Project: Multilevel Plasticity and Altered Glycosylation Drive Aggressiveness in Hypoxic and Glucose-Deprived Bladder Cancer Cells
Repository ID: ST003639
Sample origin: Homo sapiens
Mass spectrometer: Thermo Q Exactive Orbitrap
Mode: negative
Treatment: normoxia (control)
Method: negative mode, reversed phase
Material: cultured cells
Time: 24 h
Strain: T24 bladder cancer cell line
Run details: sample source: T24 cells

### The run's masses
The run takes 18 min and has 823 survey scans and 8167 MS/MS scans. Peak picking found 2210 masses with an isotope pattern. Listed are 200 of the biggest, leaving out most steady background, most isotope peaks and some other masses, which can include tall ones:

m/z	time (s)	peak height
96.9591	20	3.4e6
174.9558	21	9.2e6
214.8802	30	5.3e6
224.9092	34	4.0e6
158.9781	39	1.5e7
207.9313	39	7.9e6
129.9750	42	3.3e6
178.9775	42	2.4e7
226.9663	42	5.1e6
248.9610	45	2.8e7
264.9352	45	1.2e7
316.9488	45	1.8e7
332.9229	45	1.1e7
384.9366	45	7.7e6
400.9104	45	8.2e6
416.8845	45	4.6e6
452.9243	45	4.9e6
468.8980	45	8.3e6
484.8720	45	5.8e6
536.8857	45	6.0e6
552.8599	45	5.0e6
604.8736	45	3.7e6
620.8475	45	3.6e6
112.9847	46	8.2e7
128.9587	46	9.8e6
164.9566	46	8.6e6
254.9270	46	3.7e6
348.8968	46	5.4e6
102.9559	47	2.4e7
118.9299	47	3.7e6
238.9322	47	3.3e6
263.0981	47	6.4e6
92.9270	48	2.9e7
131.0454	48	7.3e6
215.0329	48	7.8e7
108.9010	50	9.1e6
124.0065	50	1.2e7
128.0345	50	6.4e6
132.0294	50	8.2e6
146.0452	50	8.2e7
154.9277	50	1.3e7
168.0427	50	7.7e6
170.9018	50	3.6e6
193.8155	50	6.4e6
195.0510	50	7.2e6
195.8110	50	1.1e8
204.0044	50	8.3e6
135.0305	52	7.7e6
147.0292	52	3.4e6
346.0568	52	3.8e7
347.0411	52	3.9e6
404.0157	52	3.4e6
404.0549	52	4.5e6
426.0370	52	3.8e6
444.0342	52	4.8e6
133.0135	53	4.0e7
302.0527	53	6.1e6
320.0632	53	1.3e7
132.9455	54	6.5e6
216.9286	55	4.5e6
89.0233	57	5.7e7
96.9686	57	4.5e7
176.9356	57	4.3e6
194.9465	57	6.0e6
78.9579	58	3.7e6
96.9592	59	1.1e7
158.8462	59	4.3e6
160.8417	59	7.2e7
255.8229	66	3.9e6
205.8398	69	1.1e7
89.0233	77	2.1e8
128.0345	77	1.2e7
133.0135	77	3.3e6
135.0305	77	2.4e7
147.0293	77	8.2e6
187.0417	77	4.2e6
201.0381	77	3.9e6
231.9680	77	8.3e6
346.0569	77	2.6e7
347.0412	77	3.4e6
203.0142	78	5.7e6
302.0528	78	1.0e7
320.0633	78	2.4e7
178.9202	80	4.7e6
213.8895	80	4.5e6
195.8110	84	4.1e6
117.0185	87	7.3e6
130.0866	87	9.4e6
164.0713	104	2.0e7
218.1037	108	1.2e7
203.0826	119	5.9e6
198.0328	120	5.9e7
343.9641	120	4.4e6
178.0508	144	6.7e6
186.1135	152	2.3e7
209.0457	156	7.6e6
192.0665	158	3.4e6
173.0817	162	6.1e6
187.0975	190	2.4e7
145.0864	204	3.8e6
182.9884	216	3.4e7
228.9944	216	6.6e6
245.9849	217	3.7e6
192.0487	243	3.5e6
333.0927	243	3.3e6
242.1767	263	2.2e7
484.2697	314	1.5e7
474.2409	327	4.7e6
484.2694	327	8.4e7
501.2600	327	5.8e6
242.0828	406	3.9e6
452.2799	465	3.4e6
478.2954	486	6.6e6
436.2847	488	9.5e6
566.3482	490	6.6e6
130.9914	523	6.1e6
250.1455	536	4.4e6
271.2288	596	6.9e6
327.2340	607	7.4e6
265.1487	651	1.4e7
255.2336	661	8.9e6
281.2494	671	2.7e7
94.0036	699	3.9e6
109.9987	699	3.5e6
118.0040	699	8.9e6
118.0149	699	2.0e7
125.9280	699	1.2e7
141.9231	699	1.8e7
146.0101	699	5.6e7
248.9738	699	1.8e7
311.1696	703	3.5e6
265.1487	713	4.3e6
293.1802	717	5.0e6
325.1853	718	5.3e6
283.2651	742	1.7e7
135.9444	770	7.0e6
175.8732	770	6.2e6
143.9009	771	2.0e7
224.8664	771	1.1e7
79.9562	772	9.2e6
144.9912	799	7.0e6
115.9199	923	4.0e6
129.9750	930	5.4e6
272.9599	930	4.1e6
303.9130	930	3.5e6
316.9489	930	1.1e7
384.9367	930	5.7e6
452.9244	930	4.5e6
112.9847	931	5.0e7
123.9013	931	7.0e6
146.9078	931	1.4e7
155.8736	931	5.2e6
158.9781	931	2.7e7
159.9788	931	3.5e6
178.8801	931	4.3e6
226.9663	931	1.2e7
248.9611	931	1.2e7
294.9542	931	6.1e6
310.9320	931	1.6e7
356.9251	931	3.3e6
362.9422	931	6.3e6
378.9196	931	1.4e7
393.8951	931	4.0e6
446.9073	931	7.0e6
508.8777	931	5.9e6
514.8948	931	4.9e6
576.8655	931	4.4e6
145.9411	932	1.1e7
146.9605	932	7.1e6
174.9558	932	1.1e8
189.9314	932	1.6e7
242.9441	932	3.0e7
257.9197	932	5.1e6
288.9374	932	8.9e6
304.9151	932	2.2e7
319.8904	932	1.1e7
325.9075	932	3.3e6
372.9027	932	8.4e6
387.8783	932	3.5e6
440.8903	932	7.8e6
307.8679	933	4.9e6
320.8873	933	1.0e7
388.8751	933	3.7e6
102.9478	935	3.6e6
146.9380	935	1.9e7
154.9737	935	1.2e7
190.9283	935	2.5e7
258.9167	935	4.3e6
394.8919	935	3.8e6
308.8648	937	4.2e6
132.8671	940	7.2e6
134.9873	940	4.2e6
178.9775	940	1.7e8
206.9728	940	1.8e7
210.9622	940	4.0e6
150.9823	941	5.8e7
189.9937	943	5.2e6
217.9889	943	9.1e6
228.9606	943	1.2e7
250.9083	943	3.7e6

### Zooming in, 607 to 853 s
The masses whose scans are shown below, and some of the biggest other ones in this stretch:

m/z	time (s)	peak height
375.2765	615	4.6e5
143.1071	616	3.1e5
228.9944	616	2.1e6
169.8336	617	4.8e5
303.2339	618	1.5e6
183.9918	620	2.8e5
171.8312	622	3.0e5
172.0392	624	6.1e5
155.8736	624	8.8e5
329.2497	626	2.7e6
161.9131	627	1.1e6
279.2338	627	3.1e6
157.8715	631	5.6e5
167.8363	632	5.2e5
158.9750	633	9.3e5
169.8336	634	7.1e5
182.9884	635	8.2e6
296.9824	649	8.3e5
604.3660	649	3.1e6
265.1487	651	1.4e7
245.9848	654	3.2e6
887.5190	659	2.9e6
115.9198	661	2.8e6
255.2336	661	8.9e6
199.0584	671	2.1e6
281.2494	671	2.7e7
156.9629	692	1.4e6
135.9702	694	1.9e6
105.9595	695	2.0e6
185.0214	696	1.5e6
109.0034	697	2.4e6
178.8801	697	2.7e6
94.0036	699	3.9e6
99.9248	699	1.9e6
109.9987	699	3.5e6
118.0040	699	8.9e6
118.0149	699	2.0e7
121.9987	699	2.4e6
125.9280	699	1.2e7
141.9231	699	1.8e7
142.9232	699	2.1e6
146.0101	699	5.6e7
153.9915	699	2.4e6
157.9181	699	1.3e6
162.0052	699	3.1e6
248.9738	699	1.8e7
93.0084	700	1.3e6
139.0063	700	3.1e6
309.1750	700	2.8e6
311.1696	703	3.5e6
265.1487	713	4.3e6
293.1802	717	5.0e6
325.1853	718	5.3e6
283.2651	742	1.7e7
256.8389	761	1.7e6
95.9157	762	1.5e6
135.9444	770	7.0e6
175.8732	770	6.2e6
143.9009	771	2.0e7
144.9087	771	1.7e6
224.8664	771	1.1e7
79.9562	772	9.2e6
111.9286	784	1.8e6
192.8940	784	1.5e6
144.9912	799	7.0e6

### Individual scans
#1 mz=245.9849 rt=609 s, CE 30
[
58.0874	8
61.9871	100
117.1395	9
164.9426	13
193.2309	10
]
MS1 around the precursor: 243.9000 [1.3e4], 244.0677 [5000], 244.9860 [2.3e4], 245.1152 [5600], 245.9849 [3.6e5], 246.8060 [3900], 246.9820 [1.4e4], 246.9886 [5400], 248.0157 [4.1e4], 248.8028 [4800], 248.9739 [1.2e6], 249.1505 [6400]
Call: Reads as inorganic or metal-containing ion.

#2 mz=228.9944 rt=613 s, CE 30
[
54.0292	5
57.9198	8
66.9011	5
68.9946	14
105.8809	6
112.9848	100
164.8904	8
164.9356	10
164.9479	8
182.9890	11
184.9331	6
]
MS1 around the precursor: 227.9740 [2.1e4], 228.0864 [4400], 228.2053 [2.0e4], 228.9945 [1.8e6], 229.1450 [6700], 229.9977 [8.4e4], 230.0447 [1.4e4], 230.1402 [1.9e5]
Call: Tentative composition C4H3F6O4-. A better scan would help confirm this.
Peaks:
68.9946 = CF3-
112.9848 = C2F3O2-
182.9890 = C3HF6O2- (CH2O2 lost)

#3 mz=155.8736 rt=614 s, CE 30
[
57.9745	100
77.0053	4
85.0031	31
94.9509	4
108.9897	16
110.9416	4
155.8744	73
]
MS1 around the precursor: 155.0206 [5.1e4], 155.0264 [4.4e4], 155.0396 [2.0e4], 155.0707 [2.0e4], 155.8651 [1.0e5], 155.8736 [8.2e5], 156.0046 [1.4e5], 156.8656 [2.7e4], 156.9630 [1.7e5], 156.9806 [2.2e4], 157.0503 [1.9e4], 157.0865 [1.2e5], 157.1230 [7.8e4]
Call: Reads as inorganic or metal-containing ion. A better scan would help confirm this.

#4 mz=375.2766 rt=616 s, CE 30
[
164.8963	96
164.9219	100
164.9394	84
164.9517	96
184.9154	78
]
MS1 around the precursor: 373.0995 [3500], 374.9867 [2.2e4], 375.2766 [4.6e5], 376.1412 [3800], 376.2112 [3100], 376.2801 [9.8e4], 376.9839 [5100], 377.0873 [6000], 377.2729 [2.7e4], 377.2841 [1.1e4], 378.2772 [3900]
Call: Tentative composition C20H39O6-. Some main peaks are unassigned, so the spectrum may be mixed.

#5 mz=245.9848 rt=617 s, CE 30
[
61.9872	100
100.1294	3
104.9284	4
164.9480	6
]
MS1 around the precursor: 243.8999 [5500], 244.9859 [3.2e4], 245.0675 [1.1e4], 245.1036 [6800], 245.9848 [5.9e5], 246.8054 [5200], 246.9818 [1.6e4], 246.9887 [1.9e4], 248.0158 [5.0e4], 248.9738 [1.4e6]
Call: Reads as inorganic or metal-containing ion.

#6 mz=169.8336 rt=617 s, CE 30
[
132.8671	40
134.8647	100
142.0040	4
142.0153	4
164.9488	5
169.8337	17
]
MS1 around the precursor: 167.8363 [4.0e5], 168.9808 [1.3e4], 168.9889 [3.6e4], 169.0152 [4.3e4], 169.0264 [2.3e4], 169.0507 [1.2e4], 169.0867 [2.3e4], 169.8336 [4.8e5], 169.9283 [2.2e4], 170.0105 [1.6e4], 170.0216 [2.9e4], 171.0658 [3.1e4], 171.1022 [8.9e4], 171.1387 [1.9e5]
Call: Reads as inorganic or metal-containing ion.

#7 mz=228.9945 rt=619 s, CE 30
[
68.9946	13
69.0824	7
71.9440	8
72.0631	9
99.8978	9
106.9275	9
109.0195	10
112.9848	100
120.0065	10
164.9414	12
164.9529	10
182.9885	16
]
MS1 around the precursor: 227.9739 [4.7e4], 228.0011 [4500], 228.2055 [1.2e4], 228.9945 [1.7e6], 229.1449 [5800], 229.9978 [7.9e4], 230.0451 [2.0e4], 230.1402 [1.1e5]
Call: Tentative composition C4H3F6O4-. A better scan would help confirm this.
Peaks:
68.9946 = CF3-
112.9848 = C2F3O2-
182.9885 = C3HF6O2- (CH2O2 lost)

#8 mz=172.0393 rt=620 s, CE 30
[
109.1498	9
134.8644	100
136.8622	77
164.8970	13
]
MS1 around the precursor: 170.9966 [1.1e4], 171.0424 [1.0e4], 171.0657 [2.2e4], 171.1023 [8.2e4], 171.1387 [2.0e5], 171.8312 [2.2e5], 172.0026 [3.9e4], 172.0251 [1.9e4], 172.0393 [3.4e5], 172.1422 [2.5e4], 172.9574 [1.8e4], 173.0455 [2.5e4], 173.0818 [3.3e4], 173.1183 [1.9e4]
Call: Reads as inorganic or metal-containing ion. A better scan would help confirm this.

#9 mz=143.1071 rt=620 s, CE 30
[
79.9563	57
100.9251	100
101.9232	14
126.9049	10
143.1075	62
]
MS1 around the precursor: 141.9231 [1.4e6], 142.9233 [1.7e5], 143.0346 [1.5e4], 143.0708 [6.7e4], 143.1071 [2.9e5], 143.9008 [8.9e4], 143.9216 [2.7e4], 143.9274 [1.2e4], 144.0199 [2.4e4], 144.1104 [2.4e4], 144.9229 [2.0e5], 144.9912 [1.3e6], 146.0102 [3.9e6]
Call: Reads as inorganic or metal-containing ion. A better scan would help confirm this. The spectrum may be mixed.

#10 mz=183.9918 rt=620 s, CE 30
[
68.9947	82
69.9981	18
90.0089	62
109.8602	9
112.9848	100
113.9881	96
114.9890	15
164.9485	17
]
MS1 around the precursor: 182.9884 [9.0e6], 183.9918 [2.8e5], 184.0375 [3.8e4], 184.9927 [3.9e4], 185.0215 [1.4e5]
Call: Composition C3HF6O2-; not identified further. What was isolated is the M+1 isotope of that ion.

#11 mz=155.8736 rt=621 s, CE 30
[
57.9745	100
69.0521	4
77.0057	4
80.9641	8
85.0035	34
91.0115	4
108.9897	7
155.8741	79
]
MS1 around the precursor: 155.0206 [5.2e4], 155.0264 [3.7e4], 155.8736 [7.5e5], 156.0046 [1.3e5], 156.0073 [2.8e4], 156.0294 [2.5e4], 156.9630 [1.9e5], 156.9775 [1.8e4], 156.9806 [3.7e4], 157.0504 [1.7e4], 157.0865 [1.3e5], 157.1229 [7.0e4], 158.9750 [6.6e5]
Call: Reads as inorganic or metal-containing ion. A better scan would help confirm this.

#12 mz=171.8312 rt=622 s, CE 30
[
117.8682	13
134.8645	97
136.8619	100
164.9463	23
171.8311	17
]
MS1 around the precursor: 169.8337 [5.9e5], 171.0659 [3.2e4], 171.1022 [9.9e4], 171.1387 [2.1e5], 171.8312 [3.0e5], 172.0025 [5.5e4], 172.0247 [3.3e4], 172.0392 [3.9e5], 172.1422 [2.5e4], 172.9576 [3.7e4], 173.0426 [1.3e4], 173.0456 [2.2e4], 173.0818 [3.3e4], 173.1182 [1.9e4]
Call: Reads as inorganic or metal-containing ion. The spectrum may be mixed.

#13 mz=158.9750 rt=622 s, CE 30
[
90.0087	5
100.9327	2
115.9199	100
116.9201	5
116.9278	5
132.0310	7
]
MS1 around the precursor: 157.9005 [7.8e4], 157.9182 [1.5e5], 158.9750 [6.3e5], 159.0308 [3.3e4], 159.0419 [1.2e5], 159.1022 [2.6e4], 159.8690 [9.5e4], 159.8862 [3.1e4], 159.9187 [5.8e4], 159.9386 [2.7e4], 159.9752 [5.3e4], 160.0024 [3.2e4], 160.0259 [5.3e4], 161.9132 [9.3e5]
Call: Reads as inorganic or metal-containing ion.

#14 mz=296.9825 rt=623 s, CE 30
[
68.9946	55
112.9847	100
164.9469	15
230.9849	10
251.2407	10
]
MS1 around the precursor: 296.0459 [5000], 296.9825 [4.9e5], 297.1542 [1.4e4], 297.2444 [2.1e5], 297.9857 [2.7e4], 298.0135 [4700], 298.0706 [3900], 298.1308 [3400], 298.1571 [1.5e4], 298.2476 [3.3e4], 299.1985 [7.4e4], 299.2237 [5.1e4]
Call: Tentative composition C5H4F6NaO6-. This ion alone may not settle the call.

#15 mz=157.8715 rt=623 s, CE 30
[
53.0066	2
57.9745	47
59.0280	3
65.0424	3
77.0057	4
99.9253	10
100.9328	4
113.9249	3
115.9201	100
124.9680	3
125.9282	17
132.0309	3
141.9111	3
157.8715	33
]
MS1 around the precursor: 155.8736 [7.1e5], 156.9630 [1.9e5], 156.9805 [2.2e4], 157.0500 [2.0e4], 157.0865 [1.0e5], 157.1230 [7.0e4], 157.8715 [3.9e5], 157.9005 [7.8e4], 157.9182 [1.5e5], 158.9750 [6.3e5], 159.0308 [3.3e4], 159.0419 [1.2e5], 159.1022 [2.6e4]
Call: Reads as inorganic or metal-containing ion. The spectrum may be mixed.

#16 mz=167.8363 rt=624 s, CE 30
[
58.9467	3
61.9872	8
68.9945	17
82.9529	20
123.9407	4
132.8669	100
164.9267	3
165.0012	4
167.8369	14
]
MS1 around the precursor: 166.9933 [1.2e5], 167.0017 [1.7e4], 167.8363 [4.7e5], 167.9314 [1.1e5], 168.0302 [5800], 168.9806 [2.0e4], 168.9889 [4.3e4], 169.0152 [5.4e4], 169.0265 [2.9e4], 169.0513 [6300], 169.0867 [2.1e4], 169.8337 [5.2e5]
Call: Reads as inorganic or metal-containing ion.

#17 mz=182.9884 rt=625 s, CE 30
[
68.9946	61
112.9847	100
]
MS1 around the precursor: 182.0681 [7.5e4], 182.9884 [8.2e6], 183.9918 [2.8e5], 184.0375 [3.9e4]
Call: Tentative composition C3HF6O2-.
Peaks:
68.9946 = CF3-
112.9847 = C2F3O2- (CHF3 lost)

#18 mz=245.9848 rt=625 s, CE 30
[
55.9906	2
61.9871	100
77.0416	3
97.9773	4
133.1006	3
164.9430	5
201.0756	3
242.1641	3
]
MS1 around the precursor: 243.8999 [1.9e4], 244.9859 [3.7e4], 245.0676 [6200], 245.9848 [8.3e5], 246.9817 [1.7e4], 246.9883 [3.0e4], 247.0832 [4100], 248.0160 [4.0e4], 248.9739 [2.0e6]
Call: Reads as inorganic or metal-containing ion.

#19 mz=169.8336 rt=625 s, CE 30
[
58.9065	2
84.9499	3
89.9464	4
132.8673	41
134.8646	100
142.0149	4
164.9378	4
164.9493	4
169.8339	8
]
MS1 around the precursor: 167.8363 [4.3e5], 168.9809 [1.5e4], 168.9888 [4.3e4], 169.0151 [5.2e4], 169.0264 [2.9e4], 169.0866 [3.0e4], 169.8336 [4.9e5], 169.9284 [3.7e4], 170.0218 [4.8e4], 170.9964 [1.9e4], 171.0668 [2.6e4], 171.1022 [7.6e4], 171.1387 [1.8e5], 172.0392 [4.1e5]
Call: Reads as inorganic or metal-containing ion.

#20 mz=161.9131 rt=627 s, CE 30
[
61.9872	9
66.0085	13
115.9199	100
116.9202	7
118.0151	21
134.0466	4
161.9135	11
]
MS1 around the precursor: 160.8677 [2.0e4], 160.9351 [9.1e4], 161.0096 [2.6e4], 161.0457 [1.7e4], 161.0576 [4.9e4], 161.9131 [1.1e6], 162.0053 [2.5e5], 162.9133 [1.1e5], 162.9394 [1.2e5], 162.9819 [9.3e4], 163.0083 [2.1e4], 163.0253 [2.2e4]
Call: Reads as inorganic or metal-containing ion.

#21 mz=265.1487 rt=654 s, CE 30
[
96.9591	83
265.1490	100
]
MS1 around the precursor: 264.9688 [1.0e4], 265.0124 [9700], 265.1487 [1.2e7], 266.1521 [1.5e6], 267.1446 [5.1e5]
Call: C12H25O4S-; most likely C12H26O4S as [M-H]-. No structure assigned. Class: Organic sulfuric acids and derivatives.
Peaks:
96.9591 = HO4S-
265.1490 = precursor

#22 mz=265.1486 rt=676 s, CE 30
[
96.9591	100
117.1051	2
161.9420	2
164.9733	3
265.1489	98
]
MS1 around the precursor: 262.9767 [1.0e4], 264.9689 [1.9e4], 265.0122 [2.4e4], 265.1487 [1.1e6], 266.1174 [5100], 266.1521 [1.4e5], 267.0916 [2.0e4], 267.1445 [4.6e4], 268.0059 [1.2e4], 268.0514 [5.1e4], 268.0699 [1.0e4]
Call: Tentatively Dodecyl sulfate, CCCCCCCCCCCCOS(=O)(=O)O or a related isomer (C12H26O4S, [M-H]-). Class: Organic sulfuric acids and derivatives.
Peaks:
96.9591 = HO4S-
265.1489 = precursor

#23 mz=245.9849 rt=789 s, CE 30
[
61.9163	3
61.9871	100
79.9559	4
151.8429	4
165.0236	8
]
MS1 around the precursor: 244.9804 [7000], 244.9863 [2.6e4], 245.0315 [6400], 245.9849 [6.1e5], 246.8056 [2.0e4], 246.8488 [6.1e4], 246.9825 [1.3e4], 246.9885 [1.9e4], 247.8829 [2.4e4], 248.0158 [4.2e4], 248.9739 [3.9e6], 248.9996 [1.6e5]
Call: Reads as inorganic or metal-containing ion.

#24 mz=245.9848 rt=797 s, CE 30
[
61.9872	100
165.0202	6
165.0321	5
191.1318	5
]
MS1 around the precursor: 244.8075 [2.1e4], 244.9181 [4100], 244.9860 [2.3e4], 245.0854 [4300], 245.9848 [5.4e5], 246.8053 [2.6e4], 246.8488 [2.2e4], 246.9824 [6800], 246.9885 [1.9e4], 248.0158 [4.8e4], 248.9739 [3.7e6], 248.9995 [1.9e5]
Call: Reads as inorganic or metal-containing ion. A better scan would help confirm this.

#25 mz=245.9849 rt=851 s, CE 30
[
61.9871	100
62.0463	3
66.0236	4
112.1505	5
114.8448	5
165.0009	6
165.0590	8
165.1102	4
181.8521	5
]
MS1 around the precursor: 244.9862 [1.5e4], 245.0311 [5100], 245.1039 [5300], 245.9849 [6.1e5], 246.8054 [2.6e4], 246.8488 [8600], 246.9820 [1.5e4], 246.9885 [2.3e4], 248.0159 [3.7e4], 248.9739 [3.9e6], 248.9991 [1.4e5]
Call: Reads as inorganic or metal-containing ion. A better scan would help confirm this.

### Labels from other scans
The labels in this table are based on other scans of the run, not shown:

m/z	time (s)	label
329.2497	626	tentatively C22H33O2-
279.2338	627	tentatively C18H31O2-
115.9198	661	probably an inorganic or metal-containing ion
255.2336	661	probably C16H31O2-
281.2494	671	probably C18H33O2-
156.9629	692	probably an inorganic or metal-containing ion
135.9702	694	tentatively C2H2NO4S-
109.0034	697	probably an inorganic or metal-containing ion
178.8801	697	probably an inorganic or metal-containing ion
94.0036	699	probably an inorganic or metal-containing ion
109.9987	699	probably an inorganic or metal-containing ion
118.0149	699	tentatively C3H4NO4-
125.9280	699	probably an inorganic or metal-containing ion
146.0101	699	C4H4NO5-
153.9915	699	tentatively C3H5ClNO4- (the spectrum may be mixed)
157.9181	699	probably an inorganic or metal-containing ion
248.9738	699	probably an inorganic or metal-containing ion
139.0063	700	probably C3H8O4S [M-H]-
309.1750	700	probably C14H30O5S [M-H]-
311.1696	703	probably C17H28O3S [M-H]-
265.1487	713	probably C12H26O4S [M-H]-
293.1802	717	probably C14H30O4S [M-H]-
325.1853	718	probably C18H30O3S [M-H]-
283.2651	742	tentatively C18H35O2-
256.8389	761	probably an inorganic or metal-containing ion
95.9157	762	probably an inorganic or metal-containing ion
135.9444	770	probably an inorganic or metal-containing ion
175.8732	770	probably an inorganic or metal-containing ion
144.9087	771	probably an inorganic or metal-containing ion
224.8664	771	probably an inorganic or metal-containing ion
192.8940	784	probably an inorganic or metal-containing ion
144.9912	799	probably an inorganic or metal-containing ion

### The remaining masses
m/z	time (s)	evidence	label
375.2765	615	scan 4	tentatively C20H39O6- (the spectrum may be mixed)
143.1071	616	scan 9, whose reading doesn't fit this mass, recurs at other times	not assigned (perhaps background, or a peak's tail)
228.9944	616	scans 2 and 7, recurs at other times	tentatively C4H3F6O4- (perhaps background, or a peak's tail)
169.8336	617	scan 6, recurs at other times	probably an inorganic or metal-containing ion (perhaps background, or a peak's tail)
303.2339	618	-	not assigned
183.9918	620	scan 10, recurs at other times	perhaps an isotope peak of C3HF6O2- (perhaps background, or a peak's tail)
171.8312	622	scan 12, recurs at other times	probably an inorganic or metal-containing ion (perhaps background, or a peak's tail)
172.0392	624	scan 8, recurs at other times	probably an inorganic or metal-containing ion (perhaps background, or a peak's tail)
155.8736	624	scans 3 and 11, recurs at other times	probably an inorganic or metal-containing ion (perhaps background, or a peak's tail)
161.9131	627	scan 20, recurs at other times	probably an inorganic or metal-containing ion (perhaps background, or a peak's tail)
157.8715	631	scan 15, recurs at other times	probably an inorganic or metal-containing ion (perhaps background, or a peak's tail)
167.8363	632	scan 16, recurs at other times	probably an inorganic or metal-containing ion (perhaps background, or a peak's tail)
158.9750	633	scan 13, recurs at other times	probably an inorganic or metal-containing ion (perhaps background, or a peak's tail)
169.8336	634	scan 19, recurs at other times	probably an inorganic or metal-containing ion (perhaps background, or a peak's tail)
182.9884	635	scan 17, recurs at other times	tentatively C3HF6O2- (perhaps background, or a peak's tail)
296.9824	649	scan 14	tentatively C5H4F6NaO6-
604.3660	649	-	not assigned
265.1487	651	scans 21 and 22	tentatively Dodecyl sulfate or an isomer, C12H26O4S [M-H]-, usually a lab contaminant
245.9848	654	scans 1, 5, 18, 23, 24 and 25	probably an inorganic or metal-containing ion
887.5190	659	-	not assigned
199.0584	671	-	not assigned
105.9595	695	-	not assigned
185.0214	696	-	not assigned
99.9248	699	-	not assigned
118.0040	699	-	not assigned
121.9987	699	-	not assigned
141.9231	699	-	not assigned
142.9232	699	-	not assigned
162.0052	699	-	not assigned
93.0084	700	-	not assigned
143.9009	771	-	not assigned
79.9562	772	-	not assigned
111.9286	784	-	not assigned